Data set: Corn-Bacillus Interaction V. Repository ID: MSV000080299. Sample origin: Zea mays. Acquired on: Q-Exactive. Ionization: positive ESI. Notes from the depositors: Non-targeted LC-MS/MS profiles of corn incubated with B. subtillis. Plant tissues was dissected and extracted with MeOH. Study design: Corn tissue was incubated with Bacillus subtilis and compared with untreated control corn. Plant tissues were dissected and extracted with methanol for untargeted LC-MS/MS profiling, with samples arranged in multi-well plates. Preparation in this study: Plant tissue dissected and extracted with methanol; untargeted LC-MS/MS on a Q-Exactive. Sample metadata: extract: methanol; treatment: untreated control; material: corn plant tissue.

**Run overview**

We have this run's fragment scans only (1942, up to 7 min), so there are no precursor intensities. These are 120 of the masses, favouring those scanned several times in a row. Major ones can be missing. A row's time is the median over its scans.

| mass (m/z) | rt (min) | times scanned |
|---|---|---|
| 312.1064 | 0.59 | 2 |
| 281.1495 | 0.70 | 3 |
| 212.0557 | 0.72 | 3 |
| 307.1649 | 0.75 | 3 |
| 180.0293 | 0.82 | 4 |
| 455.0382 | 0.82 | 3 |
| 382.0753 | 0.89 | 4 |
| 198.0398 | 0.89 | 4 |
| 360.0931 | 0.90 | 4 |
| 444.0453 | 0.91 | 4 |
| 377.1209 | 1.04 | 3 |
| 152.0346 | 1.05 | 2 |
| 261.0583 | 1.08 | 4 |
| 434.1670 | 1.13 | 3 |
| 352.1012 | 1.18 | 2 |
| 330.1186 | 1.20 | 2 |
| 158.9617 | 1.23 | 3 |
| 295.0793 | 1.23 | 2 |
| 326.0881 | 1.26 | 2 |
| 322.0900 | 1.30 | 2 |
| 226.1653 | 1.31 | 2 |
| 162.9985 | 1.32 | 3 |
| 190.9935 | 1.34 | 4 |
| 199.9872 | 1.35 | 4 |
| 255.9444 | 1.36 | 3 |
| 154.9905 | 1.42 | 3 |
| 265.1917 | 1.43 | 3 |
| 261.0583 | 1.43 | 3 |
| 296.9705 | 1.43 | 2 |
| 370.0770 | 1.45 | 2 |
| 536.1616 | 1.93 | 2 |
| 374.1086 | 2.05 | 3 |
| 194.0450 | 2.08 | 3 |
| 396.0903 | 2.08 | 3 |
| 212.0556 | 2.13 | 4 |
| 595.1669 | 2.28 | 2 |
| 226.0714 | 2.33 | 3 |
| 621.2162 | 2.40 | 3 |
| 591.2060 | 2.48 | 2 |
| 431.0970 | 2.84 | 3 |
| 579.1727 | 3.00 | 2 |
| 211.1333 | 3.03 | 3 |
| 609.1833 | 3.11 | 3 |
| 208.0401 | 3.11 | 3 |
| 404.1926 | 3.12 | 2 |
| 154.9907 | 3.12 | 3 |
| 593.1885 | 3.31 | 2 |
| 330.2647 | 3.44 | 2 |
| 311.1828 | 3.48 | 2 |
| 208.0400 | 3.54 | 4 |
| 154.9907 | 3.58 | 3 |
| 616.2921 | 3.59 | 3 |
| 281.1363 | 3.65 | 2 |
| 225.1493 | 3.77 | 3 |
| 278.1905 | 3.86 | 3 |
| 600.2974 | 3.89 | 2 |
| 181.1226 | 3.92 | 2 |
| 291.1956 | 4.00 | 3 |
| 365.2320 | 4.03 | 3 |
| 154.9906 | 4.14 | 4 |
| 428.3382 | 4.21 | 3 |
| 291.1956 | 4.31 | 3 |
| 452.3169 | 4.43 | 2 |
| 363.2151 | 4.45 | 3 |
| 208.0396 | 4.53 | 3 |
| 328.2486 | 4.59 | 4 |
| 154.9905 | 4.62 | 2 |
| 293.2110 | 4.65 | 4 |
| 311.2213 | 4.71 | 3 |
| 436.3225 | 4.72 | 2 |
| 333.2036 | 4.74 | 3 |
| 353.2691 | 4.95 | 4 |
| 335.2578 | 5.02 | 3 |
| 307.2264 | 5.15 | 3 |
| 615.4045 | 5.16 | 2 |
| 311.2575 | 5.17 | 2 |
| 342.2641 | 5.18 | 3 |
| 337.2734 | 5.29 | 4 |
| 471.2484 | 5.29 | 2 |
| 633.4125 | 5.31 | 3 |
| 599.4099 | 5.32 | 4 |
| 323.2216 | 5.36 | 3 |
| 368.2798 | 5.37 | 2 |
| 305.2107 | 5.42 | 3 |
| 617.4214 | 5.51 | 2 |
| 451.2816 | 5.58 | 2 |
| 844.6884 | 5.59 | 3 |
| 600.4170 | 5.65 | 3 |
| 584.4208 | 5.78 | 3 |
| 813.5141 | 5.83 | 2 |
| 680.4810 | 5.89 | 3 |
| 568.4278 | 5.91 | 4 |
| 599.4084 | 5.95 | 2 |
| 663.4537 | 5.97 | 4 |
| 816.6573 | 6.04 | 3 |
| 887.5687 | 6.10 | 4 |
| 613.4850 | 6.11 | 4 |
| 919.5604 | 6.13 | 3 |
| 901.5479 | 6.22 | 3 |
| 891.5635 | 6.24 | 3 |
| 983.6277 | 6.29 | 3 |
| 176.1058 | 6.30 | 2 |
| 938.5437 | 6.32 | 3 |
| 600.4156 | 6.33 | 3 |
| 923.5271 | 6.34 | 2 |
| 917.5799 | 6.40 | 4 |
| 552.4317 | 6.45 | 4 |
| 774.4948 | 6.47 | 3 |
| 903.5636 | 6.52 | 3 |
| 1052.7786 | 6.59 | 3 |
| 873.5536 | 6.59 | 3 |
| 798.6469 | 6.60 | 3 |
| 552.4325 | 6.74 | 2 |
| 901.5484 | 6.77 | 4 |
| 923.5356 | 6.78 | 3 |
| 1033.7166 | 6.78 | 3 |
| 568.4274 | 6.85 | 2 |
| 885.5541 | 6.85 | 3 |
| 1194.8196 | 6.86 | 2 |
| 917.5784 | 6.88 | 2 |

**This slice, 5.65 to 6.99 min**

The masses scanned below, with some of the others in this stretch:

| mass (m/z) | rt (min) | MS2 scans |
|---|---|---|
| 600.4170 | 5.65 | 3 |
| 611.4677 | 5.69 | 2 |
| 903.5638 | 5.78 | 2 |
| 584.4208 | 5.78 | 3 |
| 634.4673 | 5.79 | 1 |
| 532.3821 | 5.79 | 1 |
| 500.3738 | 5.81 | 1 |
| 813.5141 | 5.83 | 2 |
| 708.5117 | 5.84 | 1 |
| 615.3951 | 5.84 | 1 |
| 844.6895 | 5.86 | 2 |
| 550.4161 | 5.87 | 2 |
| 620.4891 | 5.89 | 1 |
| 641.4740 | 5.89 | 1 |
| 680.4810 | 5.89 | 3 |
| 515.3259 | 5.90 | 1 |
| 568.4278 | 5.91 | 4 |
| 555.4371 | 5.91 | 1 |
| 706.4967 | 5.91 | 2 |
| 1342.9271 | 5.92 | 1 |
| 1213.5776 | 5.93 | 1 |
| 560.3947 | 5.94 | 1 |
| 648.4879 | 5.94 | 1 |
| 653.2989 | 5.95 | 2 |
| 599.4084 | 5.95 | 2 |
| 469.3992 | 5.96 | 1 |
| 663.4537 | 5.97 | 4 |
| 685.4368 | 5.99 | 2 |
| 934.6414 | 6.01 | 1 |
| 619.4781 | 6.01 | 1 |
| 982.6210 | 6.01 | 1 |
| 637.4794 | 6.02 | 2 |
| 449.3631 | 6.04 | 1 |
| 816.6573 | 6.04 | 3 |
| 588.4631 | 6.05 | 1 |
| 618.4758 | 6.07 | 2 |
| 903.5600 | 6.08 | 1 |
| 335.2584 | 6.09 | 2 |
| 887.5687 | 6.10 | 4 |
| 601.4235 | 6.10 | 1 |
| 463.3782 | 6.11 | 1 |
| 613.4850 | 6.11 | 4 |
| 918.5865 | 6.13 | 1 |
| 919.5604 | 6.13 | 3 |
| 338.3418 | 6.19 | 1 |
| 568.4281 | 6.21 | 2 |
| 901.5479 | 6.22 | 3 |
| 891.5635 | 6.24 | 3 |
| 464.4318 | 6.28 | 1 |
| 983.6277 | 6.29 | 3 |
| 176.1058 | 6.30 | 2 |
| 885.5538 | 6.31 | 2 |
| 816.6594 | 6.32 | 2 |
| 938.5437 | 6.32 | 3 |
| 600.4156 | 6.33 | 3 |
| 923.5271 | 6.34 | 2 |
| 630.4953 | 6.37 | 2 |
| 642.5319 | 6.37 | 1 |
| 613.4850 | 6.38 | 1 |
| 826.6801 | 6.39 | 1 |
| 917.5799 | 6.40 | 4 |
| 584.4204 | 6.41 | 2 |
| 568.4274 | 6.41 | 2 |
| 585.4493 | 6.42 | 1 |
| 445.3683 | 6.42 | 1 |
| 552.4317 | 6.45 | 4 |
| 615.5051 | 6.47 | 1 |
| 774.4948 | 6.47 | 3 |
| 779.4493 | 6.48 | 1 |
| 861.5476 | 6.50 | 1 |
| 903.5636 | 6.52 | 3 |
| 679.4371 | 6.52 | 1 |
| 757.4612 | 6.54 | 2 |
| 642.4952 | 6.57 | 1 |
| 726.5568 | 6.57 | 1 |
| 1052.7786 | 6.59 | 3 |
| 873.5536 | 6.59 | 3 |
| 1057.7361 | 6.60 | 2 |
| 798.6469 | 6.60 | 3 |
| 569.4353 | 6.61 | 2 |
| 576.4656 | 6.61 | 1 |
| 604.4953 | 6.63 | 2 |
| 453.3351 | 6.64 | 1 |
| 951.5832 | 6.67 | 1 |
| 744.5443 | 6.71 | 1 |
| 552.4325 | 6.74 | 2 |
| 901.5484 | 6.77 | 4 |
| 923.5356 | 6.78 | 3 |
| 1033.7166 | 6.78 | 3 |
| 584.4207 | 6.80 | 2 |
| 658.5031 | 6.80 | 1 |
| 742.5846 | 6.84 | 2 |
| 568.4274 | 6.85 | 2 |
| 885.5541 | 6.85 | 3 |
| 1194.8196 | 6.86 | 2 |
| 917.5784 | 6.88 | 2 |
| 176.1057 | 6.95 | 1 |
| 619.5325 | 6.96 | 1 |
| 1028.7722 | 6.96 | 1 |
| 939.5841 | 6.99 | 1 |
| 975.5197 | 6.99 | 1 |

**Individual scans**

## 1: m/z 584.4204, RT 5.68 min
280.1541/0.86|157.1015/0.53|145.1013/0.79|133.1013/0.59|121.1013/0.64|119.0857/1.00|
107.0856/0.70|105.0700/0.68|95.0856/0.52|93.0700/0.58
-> Small ions: 157.1015 C12H13+, 145.1013 C11H13+, 133.1013 C10H13+, 121.1013 C9H13+, 119.0857 C9H11+, 107.0856 C8H11+, 105.0700 C8H9+, 95.0856 C7H11+, 93.0700 C7H9+.

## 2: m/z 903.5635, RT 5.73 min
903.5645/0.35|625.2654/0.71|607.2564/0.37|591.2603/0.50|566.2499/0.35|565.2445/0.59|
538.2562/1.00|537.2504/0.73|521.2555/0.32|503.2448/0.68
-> Likely formula C55H74N4O7 ([M+H]+, ion C55H75N4O7+). (p = 0.72). Likely class: Tetrapyrroles and derivatives. A better scan would help confirm this.
Structure candidates for C55H74N4O7 [M+H]+, most likely first: C=Cc1c(C)c2cc3nc(c4c5nc(cc6[nH]c(cc1[nH]2)c(C)c6CC)C(C)=C5C(=O)OC4(O)C(=O)OC)C(CCC(=O)OCC=C(C)CCCC(C)CCCC(C)CCCC(C)C)C3C 9%; CCC1=C(C)C2=NC1=CC1=C(C)C3=C(O)C(O)(C(=O)OC)C(=C4NC(=CC5=NC(=C2)C(C(C)=O)=C5C)C(C)C4CCC(=O)OCC=C(C)CCCC(C)CCCC(C)CCCC(C)C)C3=N1 5%; not listed 86%
Peaks: 903.5645 = C55H75N4O7+ precursor; 625.2654 = C35H37N4O7+; 607.2564 = C35H35N4O6+; 591.2603 = C35H35N4O5+; 565.2445 = C33H33N4O5+; 538.2562 = C29H36N3O7+; 537.2504 = C32H33N4O4+

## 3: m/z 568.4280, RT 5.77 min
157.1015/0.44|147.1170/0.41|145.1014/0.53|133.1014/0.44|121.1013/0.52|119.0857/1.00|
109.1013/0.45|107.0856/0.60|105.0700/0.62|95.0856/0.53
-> Ranked ion formulas (unconfirmed): C36H59NO2P+, score 0.13. Small ions: 157.1015 C12H13+, 147.1170 C11H15+, 145.1014 C11H13+, 133.1014 C10H13+, 121.1013 C9H13+, 119.0857 C9H11+, 109.1013 C8H13+, 107.0856 C8H11+, 105.0700 C8H9+, 95.0856 C7H11+.

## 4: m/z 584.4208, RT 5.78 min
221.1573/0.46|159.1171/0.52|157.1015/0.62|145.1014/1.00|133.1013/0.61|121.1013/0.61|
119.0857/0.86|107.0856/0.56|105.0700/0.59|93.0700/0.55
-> Small ions: 159.1171 C12H15+, 157.1015 C12H13+, 145.1014 C11H13+, 133.1013 C10H13+, 121.1013 C9H13+, 119.0857 C9H11+, 107.0856 C8H11+, 105.0700 C8H9+, 93.0700 C7H9+.

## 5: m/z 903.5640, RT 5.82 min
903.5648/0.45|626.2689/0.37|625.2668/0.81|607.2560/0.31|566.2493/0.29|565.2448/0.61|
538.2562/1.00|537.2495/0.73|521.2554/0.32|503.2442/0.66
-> Ion formula probably C55H75N4O7+. A better scan would help confirm this. (p = 0.80).
Structure candidates for C55H74N4O7 [M+H]+, most likely first: C=Cc1c(C)c2cc3nc(c4c5nc(cc6[nH]c(cc1[nH]2)c(C)c6CC)C(C)=C5C(=O)OC4(O)C(=O)OC)C(CCC(=O)OCC=C(C)CCCC(C)CCCC(C)CCCC(C)C)C3C 10%; not listed 90%
Peaks: 903.5648 = C55H75N4O7+ precursor; 625.2668 = C35H37N4O7+; 607.2560 = C35H35N4O6+; 565.2448 = C33H33N4O5+; 538.2562 = C29H36N3O7+; 537.2495 = C32H33N4O4+

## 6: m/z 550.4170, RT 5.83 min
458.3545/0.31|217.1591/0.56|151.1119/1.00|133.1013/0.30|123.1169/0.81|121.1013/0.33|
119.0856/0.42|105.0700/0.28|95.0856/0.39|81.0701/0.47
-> Small ions: 151.1119 C10H15O+, 133.1013 C10H13+, 123.1169 C9H15+, 121.1013 C9H13+, 119.0856 C9H11+, 105.0700 C8H9+, 95.0856 C7H11+, 81.0701 C6H9+.

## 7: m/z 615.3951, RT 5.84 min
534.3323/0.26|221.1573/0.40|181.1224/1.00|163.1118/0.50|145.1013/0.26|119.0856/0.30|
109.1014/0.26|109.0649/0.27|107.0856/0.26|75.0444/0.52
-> Small ions: 145.1013 C11H13+, 119.0856 C9H11+, 109.1014 C8H13+, 109.0649 C7H9O+, 107.0856 C8H11+, 75.0444 C3H7O2+.

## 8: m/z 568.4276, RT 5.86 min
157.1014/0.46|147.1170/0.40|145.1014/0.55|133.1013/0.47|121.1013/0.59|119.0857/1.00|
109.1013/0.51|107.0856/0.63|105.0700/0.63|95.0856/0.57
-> Ranked ion formulas (unconfirmed): C36H59NO2P+, score 0.11. Small ions: 157.1014 C12H13+, 147.1170 C11H15+, 145.1014 C11H13+, 133.1013 C10H13+, 121.1013 C9H13+, 119.0857 C9H11+, 109.1013 C8H13+, 107.0856 C8H11+, 105.0700 C8H9+, 95.0856 C7H11+.

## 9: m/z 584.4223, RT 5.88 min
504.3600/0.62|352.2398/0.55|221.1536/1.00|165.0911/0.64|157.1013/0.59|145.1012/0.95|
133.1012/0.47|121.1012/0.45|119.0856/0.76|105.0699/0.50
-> Ranked ion formulas (unconfirmed): C38H54N3O2+, score 0.11. Small ions: 157.1013 C12H13+, 145.1012 C11H13+, 133.1012 C10H13+, 121.1012 C9H13+, 119.0856 C9H11+, 105.0699 C8H9+.

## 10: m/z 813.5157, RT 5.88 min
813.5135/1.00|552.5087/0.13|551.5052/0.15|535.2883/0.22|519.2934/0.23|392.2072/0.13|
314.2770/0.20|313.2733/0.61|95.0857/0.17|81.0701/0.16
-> Ion formula probably C45H74NaO11+. A better scan would help confirm this. (p = 0.72).
Peaks: 813.5135 = C45H74NaO11+ precursor; 551.5052 = C35H67O4+; 313.2733 = C19H37O3+; 95.0857 = C7H11+; 81.0701 = C6H9+

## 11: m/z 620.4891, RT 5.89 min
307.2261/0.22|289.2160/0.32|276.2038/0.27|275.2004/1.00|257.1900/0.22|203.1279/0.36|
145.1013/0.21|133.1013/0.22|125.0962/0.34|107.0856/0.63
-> Ion formula probably C37H66NO6+. (p = 0.56).
Peaks: 307.2261 = C19H31O3+; 289.2160 = C19H29O2+; 275.2004 = C18H27O2+; 257.1900 = C18H25O+; 203.1279 = C10H19O4+; 145.1013 = C11H13+; 133.1013 = C10H13+; 125.0962 = C8H13O+; 107.0856 = C8H11+

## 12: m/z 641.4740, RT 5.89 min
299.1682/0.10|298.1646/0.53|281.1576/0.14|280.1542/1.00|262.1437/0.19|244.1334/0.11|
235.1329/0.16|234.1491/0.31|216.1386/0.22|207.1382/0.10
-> Ion formula probably C35H65N2O8+. (p = 0.67).
Peaks: 298.1646 = C15H24NO5+; 280.1542 = C15H22NO4+; 262.1437 = C15H20NO3+; 244.1334 = C15H18NO2+; 235.1329 = C14H19O3+; 234.1491 = C14H20NO2+; 216.1386 = C14H18NO+; 207.1382 = C13H19O2+

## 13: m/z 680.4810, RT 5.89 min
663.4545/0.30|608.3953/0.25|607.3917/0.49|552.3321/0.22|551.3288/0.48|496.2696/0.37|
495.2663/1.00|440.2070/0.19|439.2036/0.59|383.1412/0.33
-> Likely Tris(2,4-di-tert-butylphenyl)phosphate, CC(C)(C)c1ccc(OP(=O)(Oc2ccc(C(C)(C)C)cc2C(C)(C)C)Oc2ccc(C(C)(C)C)cc2C(C)(C)C)c(C(C)(C)C)c1 (C42H63O4P, [M+NH4]+). (p = 0.86). Likely class: Organic phosphoric acids and derivatives.
Structure candidates for C42H63O4P [M+NH4]+, most likely first: Tris(2,4-di-tert-butylphenyl)phosphate, CC(C)(C)c1ccc(OP(=O)(Oc2ccc(C(C)(C)C)cc2C(C)(C)C)Oc2ccc(C(C)(C)C)cc2C(C)(C)C)c(C(C)(C)C)c1 86%; not listed 14%
Peaks: 663.4545 = C42H64O4P+ loss of NH3; 607.3917 = C38H56O4P+ loss of C4H11N; 551.3288 = C34H48O4P+; 495.2663 = C30H40O4P+; 439.2036 = C26H32O4P+; 383.1412 = C22H24O4P+

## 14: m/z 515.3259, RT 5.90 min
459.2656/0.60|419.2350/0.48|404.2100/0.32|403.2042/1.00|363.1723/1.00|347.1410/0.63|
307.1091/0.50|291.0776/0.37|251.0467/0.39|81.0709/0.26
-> Likely formula C31H47O4P ([M+H]+, ion C31H48O4P+). (p = 0.76).
Structure candidates for C31H47O4P [M+H]+, most likely first: C=C(C)OP(=O)(Oc1ccc(C(C)(C)C)cc1C(C)(C)C)Oc1ccc(C(C)(C)C)cc1C(C)(C)C (in silico) 15%; CC=COP(=O)(Oc1ccc(C(C)(C)C)cc1C(C)(C)C)Oc1ccc(C(C)(C)C)cc1C(C)(C)C (in silico) 3%; not listed 82%
Peaks: 459.2656 = C27H40O4P+ loss of C4H8; 419.2350 = C24H36O4P+ loss of C7H12; 403.2042 = C23H32O4P+; 363.1723 = C20H28O4P+; 347.1410 = C19H24O4P+; 307.1091 = C16H20O4P+; 291.0776 = C15H16O4P+; 251.0467 = C12H12O4P+; 81.0709 = C6H9+

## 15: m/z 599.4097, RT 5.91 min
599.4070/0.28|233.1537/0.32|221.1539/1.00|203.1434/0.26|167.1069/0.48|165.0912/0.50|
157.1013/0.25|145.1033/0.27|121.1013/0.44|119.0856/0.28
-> Ion formula probably C40H55O4+. (p = 0.76).
Peaks: 599.4070 = C40H55O4+ precursor; 233.1537 = C15H21O2+; 221.1539 = C14H21O2+; 203.1434 = C14H19O+; 167.1069 = C10H15O2+; 165.0912 = C10H13O2+; 157.1013 = C12H13+; 121.1013 = C9H13+; 119.0856 = C9H11+

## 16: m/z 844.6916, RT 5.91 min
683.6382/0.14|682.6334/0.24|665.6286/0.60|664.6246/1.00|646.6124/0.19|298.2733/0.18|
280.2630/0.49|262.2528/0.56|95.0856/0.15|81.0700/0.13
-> A weak lead: HexCer 42:1;O4, C48H93NO10, [M+H]+. (p = 0.61).
Peaks: 682.6334 = C42H84NO5+; 664.6246 = C42H82NO4+; 646.6124 = C42H80NO3+; 298.2733 = C18H36NO2+; 280.2630 = C18H34NO+; 262.2528 = C18H32N+; 95.0856 = C7H11+; 81.0700 = C6H9+

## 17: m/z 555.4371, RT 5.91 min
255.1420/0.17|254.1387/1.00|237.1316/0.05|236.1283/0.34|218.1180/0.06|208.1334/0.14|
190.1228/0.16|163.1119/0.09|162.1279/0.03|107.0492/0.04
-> Ion formula probably C31H59N2O6+. (p = 0.57).
Peaks: 254.1387 = C13H20NO4+; 236.1283 = C13H18NO3+; 218.1180 = C13H16NO2+; 208.1334 = C12H18NO2+; 190.1228 = C12H16NO+; 163.1119 = C11H15O+

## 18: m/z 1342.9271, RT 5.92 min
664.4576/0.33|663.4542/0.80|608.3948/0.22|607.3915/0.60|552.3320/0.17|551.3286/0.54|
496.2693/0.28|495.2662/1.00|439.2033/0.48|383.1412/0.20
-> Appears at about the same time as scan 13, and together they fit one molecule, C42H63O4P, as [M+NH4]+ there and [2M+NH4]+ here. The ion is then C84H130NO8P2+.

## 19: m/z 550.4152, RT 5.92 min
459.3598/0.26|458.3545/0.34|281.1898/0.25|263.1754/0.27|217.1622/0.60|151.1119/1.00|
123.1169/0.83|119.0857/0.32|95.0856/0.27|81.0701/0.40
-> Small ions: 151.1119 C10H15O+, 123.1169 C9H15+, 119.0857 C9H11+, 95.0856 C7H11+, 81.0701 C6H9+.

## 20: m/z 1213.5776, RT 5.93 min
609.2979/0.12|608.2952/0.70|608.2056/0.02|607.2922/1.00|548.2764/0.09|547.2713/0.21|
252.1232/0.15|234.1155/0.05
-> Ion formula probably C72H77N8O10+. Some main peaks are unassigned, so the spectrum may be mixed.

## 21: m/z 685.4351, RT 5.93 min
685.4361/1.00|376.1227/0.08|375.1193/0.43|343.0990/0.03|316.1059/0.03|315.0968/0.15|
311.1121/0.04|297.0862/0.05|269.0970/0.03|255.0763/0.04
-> The ion is C42H63NaO4P+. This ion alone may not settle the call.

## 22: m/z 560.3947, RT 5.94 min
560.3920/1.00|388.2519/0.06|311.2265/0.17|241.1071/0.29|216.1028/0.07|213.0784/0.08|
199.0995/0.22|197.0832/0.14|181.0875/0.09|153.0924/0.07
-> Likely formula C31H55NO6 ([M+Na]+, ion C31H55NNaO6+). A better scan would help confirm this. (p = 0.77).
Peaks: 560.3920 = C31H55NNaO6+ precursor; 241.1071 = C12H17O5+; 216.1028 = C13H14NO2+; 213.0784 = C13H11NO2+•; 199.0995 = C13H13NO+•; 197.0832 = C13H11NO+•

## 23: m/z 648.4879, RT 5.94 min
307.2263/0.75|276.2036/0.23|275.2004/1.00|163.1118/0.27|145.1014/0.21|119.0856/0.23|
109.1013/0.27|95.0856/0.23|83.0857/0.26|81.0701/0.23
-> Small ions: 163.1118 C11H15O+, 145.1014 C11H13+, 119.0856 C9H11+, 109.1013 C8H13+, 95.0856 C7H11+, 83.0857 C6H11+, 81.0701 C6H9+.

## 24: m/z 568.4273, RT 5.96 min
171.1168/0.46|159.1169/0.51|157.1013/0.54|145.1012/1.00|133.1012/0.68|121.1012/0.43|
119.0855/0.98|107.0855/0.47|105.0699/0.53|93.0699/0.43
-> Ranked ion formulas (unconfirmed): C38H54N3O+, score 0.16. Small ions: 171.1168 C13H15+, 159.1169 C12H15+, 157.1013 C12H13+, 145.1012 C11H13+, 133.1012 C10H13+, 121.1012 C9H13+, 119.0855 C9H11+, 107.0855 C8H11+, 105.0699 C8H9+, 93.0699 C7H9+.

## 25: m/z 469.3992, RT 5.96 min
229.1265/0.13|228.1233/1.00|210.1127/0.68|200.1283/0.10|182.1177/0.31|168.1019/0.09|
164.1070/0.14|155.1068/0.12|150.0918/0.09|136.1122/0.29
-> Ranked ion formulas (unconfirmed): C27H53N2O4+, score 0.24. Small ions: 155.1068 C9H15O2+, 150.0918 C9H12NO+, 136.1122 C9H14N+.

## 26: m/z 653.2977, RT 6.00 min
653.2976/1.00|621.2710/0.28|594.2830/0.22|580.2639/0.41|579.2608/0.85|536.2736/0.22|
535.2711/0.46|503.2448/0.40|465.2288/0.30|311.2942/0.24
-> Ion formula probably C37H41N4O7+. (p = 0.73).
Structure candidates for C37H40N4O7 [M+H]+, most likely first: C=Cc1c2[nH]c(c1C)C=C1N=C(C(=C(O)C(=O)OC)C3=NC(=CC4=NC(=C2)C(C)=C4CC)C(C)=C3C(=O)OC)C(CCC(=O)OC)C1C 20%; C=CC1=C(C)C2=NC1=CC1=NC(=C(CC)C1=CO)C=C1N=C(C(CC(=O)OC)=C3NC(=C2)C(C)C3CCC(=O)OC)C(C(=O)OC)=C1C 4%; C=Cc1c(C)c2cc3nc(c4c5nc(cc6[nH]c(cc1[nH]2)c(C)c6CC)C(C)=C5C(=O)OC4(OC)C(=O)OC)C(CCC(=O)OC)C3C 4%; not listed 72%
Peaks: 653.2976 = C37H41N4O7+ precursor; 621.2710 = C36H37N4O6+ loss of CH4O; 579.2608 = C34H35N4O5+ loss of C3H6O2

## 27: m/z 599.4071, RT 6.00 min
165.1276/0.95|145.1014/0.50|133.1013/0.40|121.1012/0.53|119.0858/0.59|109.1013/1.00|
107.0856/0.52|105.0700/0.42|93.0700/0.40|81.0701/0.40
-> The ion is C40H55O4+. (p = 0.94). Likely class: Prenol lipids.
Peaks: 165.1276 = C11H17O+; 145.1014 = C11H13+; 133.1013 = C10H13+; 121.1012 = C9H13+; 119.0858 = C9H11+; 109.1013 = C8H13+; 107.0856 = C8H11+; 105.0700 = C8H9+; 93.0700 = C7H9+; 81.0701 = C6H9+

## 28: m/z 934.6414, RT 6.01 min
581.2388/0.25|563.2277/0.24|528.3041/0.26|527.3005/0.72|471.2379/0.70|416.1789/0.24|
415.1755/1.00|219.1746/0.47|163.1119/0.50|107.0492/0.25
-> Likely CC(C)(C)c1cc(CCC(=O)OCC(CO)(COC(=O)CCc2cc(C(C)(C)C)c(O)c(C(C)(C)C)c2)COC(=O)CCc2cc(C(C)(C)C)c(O)c(C(C)(C)C)c2)cc(C(C)(C)C)c1O (C56H84O10, [M+NH4]+). (p = 0.75).
Structure candidates for C56H84O10 [M+NH4]+, most likely first: CC(C)(C)c1cc(CCC(=O)OCC(CO)(COC(=O)CCc2cc(C(C)(C)C)c(O)c(C(C)(C)C)c2)COC(=O)CCc2cc(C(C)(C)C)c(O)c(C(C)(C)C)c2)cc(C(C)(C)C)c1O 75%; not listed 25%
Peaks: 581.2388 = C32H37O10+; 527.3005 = C31H43O7+; 471.2379 = C27H35O7+; 415.1755 = C23H27O7+; 219.1746 = C15H23O+ (piece *Cc1cc(C(C)(C)C)c(O)c(C(C)(C)C)c1); 163.1119 = C11H15O+; 107.0492 = C7H7O+ hydroxybenzyl

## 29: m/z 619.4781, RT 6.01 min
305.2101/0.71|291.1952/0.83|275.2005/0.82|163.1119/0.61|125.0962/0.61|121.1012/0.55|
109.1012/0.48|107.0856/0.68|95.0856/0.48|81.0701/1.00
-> Ranked ion formulas (unconfirmed): C34H67O9+, score 0.80. The first would be C34H66O9 as [M+H]+. Assuming C34H67O9+: fragments: 305.2101 C19H29O3+, 291.1952 C18H27O3+, 275.2005 C18H27O2+, 163.1119 C11H15O+, 125.0962 C8H13O+, 121.1012 C9H13+, 109.1012 C8H13+, 107.0856 C8H11+, 95.0856 C7H11+, 81.0701 C6H9+.

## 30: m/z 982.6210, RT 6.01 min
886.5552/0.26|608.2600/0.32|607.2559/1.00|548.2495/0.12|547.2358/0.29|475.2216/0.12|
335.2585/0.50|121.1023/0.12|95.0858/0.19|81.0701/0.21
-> Small ions: 95.0858 C7H11+, 81.0701 C6H9+.

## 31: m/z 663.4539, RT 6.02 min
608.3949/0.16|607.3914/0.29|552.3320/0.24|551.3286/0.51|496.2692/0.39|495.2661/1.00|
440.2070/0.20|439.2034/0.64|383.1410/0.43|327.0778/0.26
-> Elutes with scan 13, and the two masses fit one molecule, C42H63O4P, as [M+NH4]+ there and [M+H]+ here. Neutral formula C42H63O4P ([M+H]+); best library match Tris(2,4-di-tert-butylphenyl)phosphate, SMILES CC(C)(C)c1ccc(OP(=O)(Oc2ccc(C(C)(C)C)cc2C(C)(C)C)Oc2ccc(C(C)(C)C)cc2C(C)(C)C)c(C(C)(C)C)c1. Belongs to Organic acids and derivatives / Organic phosphoric acids and derivatives.
Peaks: 607.3914 = C38H56O4P+ loss of C4H8; 551.3286 = C34H48O4P+; 495.2661 = C30H40O4P+; 439.2034 = C26H32O4P+; 383.1410 = C22H24O4P+; 327.0778 = C18H16O4P+

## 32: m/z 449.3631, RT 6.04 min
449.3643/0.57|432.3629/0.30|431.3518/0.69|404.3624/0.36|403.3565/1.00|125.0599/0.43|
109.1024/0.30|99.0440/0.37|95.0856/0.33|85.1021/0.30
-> The ion is C28H49O4+. (p = 0.94).
Structure candidates for C28H48O4 [M+H]+, most likely first: CC(=O)C1(O)C(C)=C(C)C(=O)C12CCC(CCCC(C)CCCC(C)CCCC(C)C)O2 20%; not listed 80%
Peaks: 449.3643 = C28H49O4+ precursor; 431.3518 = C28H47O3+ loss of H2O; 403.3565 = C27H47O2+ loss of CH2O2; 125.0599 = C7H9O2+; 99.0440 = C5H7O2+; 95.0856 = C7H11+; 85.1021 = C6H13+

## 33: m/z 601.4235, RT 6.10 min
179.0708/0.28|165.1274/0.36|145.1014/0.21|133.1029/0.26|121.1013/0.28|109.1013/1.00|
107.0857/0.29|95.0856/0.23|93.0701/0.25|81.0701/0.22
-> The ion is C40H57O4+. (p = 1.00). Likely class: Prenol lipids.
Peaks: 179.0708 = C10H11O3+; 165.1274 = C11H17O+; 145.1014 = C11H13+; 121.1013 = C9H13+; 109.1013 = C8H13+; 107.0857 = C8H11+; 95.0856 = C7H11+; 93.0701 = C7H9+; 81.0701 = C6H9+

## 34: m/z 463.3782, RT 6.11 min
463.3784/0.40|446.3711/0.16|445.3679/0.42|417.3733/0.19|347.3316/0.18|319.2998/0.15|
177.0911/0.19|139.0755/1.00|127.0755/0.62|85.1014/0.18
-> The ion is C29H51O4+. (p = 0.99).
Peaks: 463.3784 = C29H51O4+ precursor; 445.3679 = C29H49O3+ loss of H2O; 417.3733 = C28H49O2+ loss of CH2O2; 347.3316 = C24H43O+; 319.2998 = C22H39O+; 177.0911 = C11H13O2+; 139.0755 = C8H11O2+; 127.0755 = C7H11O2+; 85.1014 = C6H13+

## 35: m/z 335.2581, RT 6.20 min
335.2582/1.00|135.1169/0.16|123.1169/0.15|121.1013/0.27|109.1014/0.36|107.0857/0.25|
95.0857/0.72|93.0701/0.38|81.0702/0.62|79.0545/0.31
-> The ion is C21H35O3+. May be an in-source fragment. (p = 1.00).
Peaks: 335.2582 = C21H35O3+ precursor; 135.1169 = C10H15+; 123.1169 = C9H15+; 121.1013 = C9H13+; 109.1014 = C8H13+; 107.0857 = C8H11+; 95.0857 = C7H11+; 93.0701 = C7H9+; 81.0702 = C6H9+; 79.0545 = C6H7+

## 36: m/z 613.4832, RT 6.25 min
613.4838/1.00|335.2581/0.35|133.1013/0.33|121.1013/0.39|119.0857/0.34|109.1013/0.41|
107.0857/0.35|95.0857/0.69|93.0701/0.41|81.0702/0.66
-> Likely formula C39H64O5 ([M+H]+, ion C39H65O5+). (p = 0.96). Likely class: Glycerolipids.
Peaks: 613.4838 = C39H65O5+ precursor; 335.2581 = C21H35O3+; 133.1013 = C10H13+; 121.1013 = C9H13+; 119.0857 = C9H11+; 109.1013 = C8H13+; 107.0857 = C8H11+; 95.0857 = C7H11+; 93.0701 = C7H9+; 81.0702 = C6H9+

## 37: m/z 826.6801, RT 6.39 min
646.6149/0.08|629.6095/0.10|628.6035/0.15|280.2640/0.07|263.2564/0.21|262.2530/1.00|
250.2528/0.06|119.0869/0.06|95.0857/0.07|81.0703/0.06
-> Likely formula C48H91NO9 ([M+H]+, ion C48H92NO9+). (p = 0.98). Likely class: Sphingolipids.
Peaks: 646.6149 = C42H80NO3+; 629.6095 = C39H81O5+; 628.6035 = C42H78NO2+; 280.2640 = C18H34NO+; 262.2530 = C18H32N+; 250.2528 = C17H32N+; 95.0857 = C7H11+; 81.0703 = C6H9+

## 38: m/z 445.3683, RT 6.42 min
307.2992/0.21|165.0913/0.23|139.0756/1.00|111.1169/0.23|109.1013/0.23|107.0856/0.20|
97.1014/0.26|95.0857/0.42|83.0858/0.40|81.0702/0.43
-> The ion is C29H49O3+. (p = 0.98).
Structure candidates for C29H48O3 [M+H]+, most likely first: Cc1c(C)c2c(c(C=O)c1O)CCC(C)(CCCC(C)CCCC(C)CCCC(C)C)O2 8%; CC(=CCC1=C(C)C(=O)C2(C)OC2(C)C1=O)CCCC(C)CCCC(C)CCCC(C)C 4%; not listed 88%
Peaks: 307.2992 = C21H39O+; 165.0913 = C10H13O2+; 139.0756 = C8H11O2+; 111.1169 = C8H15+; 109.1013 = C8H13+; 107.0856 = C8H11+; 97.1014 = C7H13+; 95.0857 = C7H11+; 83.0858 = C6H11+; 81.0702 = C6H9+

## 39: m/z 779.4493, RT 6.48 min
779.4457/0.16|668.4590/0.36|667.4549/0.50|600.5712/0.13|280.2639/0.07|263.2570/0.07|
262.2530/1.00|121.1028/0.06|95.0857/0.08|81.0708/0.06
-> Small ions: 95.0857 C7H11+, 81.0708 C6H9+.

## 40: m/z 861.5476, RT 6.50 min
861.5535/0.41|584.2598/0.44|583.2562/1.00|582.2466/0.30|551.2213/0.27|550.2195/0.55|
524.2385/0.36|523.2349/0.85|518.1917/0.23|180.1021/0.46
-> No confident match or formula.

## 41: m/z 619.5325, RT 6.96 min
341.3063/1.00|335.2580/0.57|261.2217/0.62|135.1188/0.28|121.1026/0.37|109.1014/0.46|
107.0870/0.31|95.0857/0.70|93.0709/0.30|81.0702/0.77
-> Small ions: 109.1014 C8H13+, 95.0857 C7H11+, 81.0702 C6H9+.

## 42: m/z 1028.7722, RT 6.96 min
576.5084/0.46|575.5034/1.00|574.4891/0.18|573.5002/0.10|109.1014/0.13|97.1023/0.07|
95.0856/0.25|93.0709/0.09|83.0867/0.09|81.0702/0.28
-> Small ions: 109.1014 C8H13+, 95.0856 C7H11+, 81.0702 C6H9+.

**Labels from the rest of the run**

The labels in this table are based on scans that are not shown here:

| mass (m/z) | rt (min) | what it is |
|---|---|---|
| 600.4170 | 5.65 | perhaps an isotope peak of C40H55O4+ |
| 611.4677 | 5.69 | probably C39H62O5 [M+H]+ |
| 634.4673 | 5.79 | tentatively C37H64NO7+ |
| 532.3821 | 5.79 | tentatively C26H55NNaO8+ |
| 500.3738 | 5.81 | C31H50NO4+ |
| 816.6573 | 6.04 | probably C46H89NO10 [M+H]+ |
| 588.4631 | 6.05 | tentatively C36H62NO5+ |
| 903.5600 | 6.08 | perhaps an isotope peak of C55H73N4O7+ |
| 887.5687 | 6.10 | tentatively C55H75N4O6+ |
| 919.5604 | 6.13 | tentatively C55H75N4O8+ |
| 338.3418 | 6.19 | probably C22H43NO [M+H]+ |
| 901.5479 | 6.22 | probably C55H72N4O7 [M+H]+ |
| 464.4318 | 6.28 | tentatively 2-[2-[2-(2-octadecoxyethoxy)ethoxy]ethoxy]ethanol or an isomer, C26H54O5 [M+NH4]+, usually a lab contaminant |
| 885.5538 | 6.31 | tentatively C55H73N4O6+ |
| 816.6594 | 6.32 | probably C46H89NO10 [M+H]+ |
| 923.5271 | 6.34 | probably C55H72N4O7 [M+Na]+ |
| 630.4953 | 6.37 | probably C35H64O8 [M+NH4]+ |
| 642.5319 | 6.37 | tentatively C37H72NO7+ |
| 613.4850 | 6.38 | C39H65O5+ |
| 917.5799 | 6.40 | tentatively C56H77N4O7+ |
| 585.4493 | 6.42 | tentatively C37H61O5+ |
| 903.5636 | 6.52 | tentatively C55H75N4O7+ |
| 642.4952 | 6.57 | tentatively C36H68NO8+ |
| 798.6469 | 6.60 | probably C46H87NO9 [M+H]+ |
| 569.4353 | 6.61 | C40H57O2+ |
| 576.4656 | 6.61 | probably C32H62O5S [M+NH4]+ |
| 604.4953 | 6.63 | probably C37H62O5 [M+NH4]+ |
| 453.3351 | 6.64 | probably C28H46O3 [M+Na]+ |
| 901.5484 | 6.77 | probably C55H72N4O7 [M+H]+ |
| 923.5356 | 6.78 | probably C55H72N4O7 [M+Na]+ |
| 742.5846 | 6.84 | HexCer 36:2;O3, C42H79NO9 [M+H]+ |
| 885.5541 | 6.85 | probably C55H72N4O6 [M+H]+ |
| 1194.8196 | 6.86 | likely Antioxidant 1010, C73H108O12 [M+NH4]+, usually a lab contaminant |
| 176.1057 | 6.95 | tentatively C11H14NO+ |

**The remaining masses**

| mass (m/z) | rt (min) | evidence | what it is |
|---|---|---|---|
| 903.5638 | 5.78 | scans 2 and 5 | probably C55H74N4O7 [M+H]+ |
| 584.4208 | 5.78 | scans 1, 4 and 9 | not assigned |
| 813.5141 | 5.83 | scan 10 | tentatively C45H74NaO11+ |
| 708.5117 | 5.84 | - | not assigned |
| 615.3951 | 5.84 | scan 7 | not assigned |
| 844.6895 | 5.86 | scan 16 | tentatively HexCer 42:1;O4, C48H93NO10 [M+H]+ |
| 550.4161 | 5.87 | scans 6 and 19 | not assigned |
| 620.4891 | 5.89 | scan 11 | tentatively C37H66NO6+ |
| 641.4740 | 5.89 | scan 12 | tentatively C35H65N2O8+ |
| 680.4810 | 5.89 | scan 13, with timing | probably [M+NH4]+ of the molecule that gives 663.4537 (putatively Tris(2,4-di-tert-butylphenyl)phosphate), usually a lab contaminant |
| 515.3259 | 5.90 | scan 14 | probably C31H47O4P [M+H]+ |
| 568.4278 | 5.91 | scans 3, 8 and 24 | not assigned |
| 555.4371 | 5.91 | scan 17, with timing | probably [M+NH4]+ of the molecule that gives 560.3947 (C31H55NO6) |
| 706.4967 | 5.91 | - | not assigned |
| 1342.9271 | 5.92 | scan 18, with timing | probably [2M+NH4]+ of the molecule that gives 663.4537 (putatively Tris(2,4-di-tert-butylphenyl)phosphate), usually a lab contaminant |
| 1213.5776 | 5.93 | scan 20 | tentatively C72H77N8O10+ (the spectrum may be mixed) |
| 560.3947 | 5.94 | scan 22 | probably C31H55NO6 [M+Na]+ |
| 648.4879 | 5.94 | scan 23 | not assigned |
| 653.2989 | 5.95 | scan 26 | tentatively C37H41N4O7+ |
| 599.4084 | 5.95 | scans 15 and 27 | tentatively C40H55O4+ |
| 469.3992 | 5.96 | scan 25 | not assigned |
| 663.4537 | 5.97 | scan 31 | putatively Tris(2,4-di-tert-butylphenyl)phosphate, C42H63O4P [M+H]+, usually a lab contaminant |
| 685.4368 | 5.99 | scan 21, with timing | probably [M+Na]+ of the molecule that gives 663.4537 (putatively Tris(2,4-di-tert-butylphenyl)phosphate), usually a lab contaminant |
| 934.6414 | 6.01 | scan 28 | likely CC(C)(C)c1cc(CCC(=O)OCC(CO)(COC(=O)CCc2cc(C(C)(C)C)c(O)c(C(C)(C)C)c2)COC(=O)CCc2cc(C(C)(C)C)c(O)c(C(C)(C)C)c2)cc(C(C)(C)C)c1O, C56H84O10 [M+NH4]+, usually a lab contaminant |
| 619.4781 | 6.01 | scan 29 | not assigned |
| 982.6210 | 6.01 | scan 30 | not assigned |
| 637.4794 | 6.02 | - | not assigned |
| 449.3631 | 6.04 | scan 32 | C28H49O4+ |
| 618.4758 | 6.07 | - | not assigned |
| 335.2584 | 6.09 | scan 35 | C21H35O3+ |
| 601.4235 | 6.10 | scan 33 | C40H57O4+ |
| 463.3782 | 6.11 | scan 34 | C29H51O4+ |
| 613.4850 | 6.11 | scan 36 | probably C39H64O5 [M+H]+ |
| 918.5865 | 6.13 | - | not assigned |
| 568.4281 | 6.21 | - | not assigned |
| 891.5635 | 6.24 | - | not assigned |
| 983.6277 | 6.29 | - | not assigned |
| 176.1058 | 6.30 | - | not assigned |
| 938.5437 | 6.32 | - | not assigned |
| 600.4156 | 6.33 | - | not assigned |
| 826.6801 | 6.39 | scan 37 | probably C48H91NO9 [M+H]+ |
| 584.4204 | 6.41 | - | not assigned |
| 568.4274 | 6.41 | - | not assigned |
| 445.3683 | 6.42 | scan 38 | C29H49O3+ |
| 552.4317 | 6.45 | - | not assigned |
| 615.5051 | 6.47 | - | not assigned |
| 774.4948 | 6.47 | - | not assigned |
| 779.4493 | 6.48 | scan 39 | not assigned |
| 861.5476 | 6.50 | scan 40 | not assigned |
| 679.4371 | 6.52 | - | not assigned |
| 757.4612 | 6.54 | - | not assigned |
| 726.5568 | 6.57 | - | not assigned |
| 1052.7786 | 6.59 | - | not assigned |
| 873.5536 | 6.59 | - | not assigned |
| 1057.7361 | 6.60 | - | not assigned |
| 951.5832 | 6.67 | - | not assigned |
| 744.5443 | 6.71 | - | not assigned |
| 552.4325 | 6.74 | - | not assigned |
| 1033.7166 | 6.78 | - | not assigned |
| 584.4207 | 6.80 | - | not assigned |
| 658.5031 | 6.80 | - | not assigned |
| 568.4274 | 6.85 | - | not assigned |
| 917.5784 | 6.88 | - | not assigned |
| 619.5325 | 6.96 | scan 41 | not assigned |
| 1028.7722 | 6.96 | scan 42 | not assigned |
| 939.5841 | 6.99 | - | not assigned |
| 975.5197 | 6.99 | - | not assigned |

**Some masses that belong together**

- At 5.94 min, 2 masses probably come from one molecule, C31H55NO6: 560.3947 [M+Na]+ and 555.4371 [M+NH4]+.
- At 5.97 min, 4 masses probably come from one molecule, putatively Tris(2,4-di-tert-butylphenyl)phosphate (C42H63O4P), usually a lab contaminant: 663.4537 [M+H]+, 685.4368 [M+Na]+, 680.4810 [M+NH4]+ and 1342.9271 [2M+NH4]+.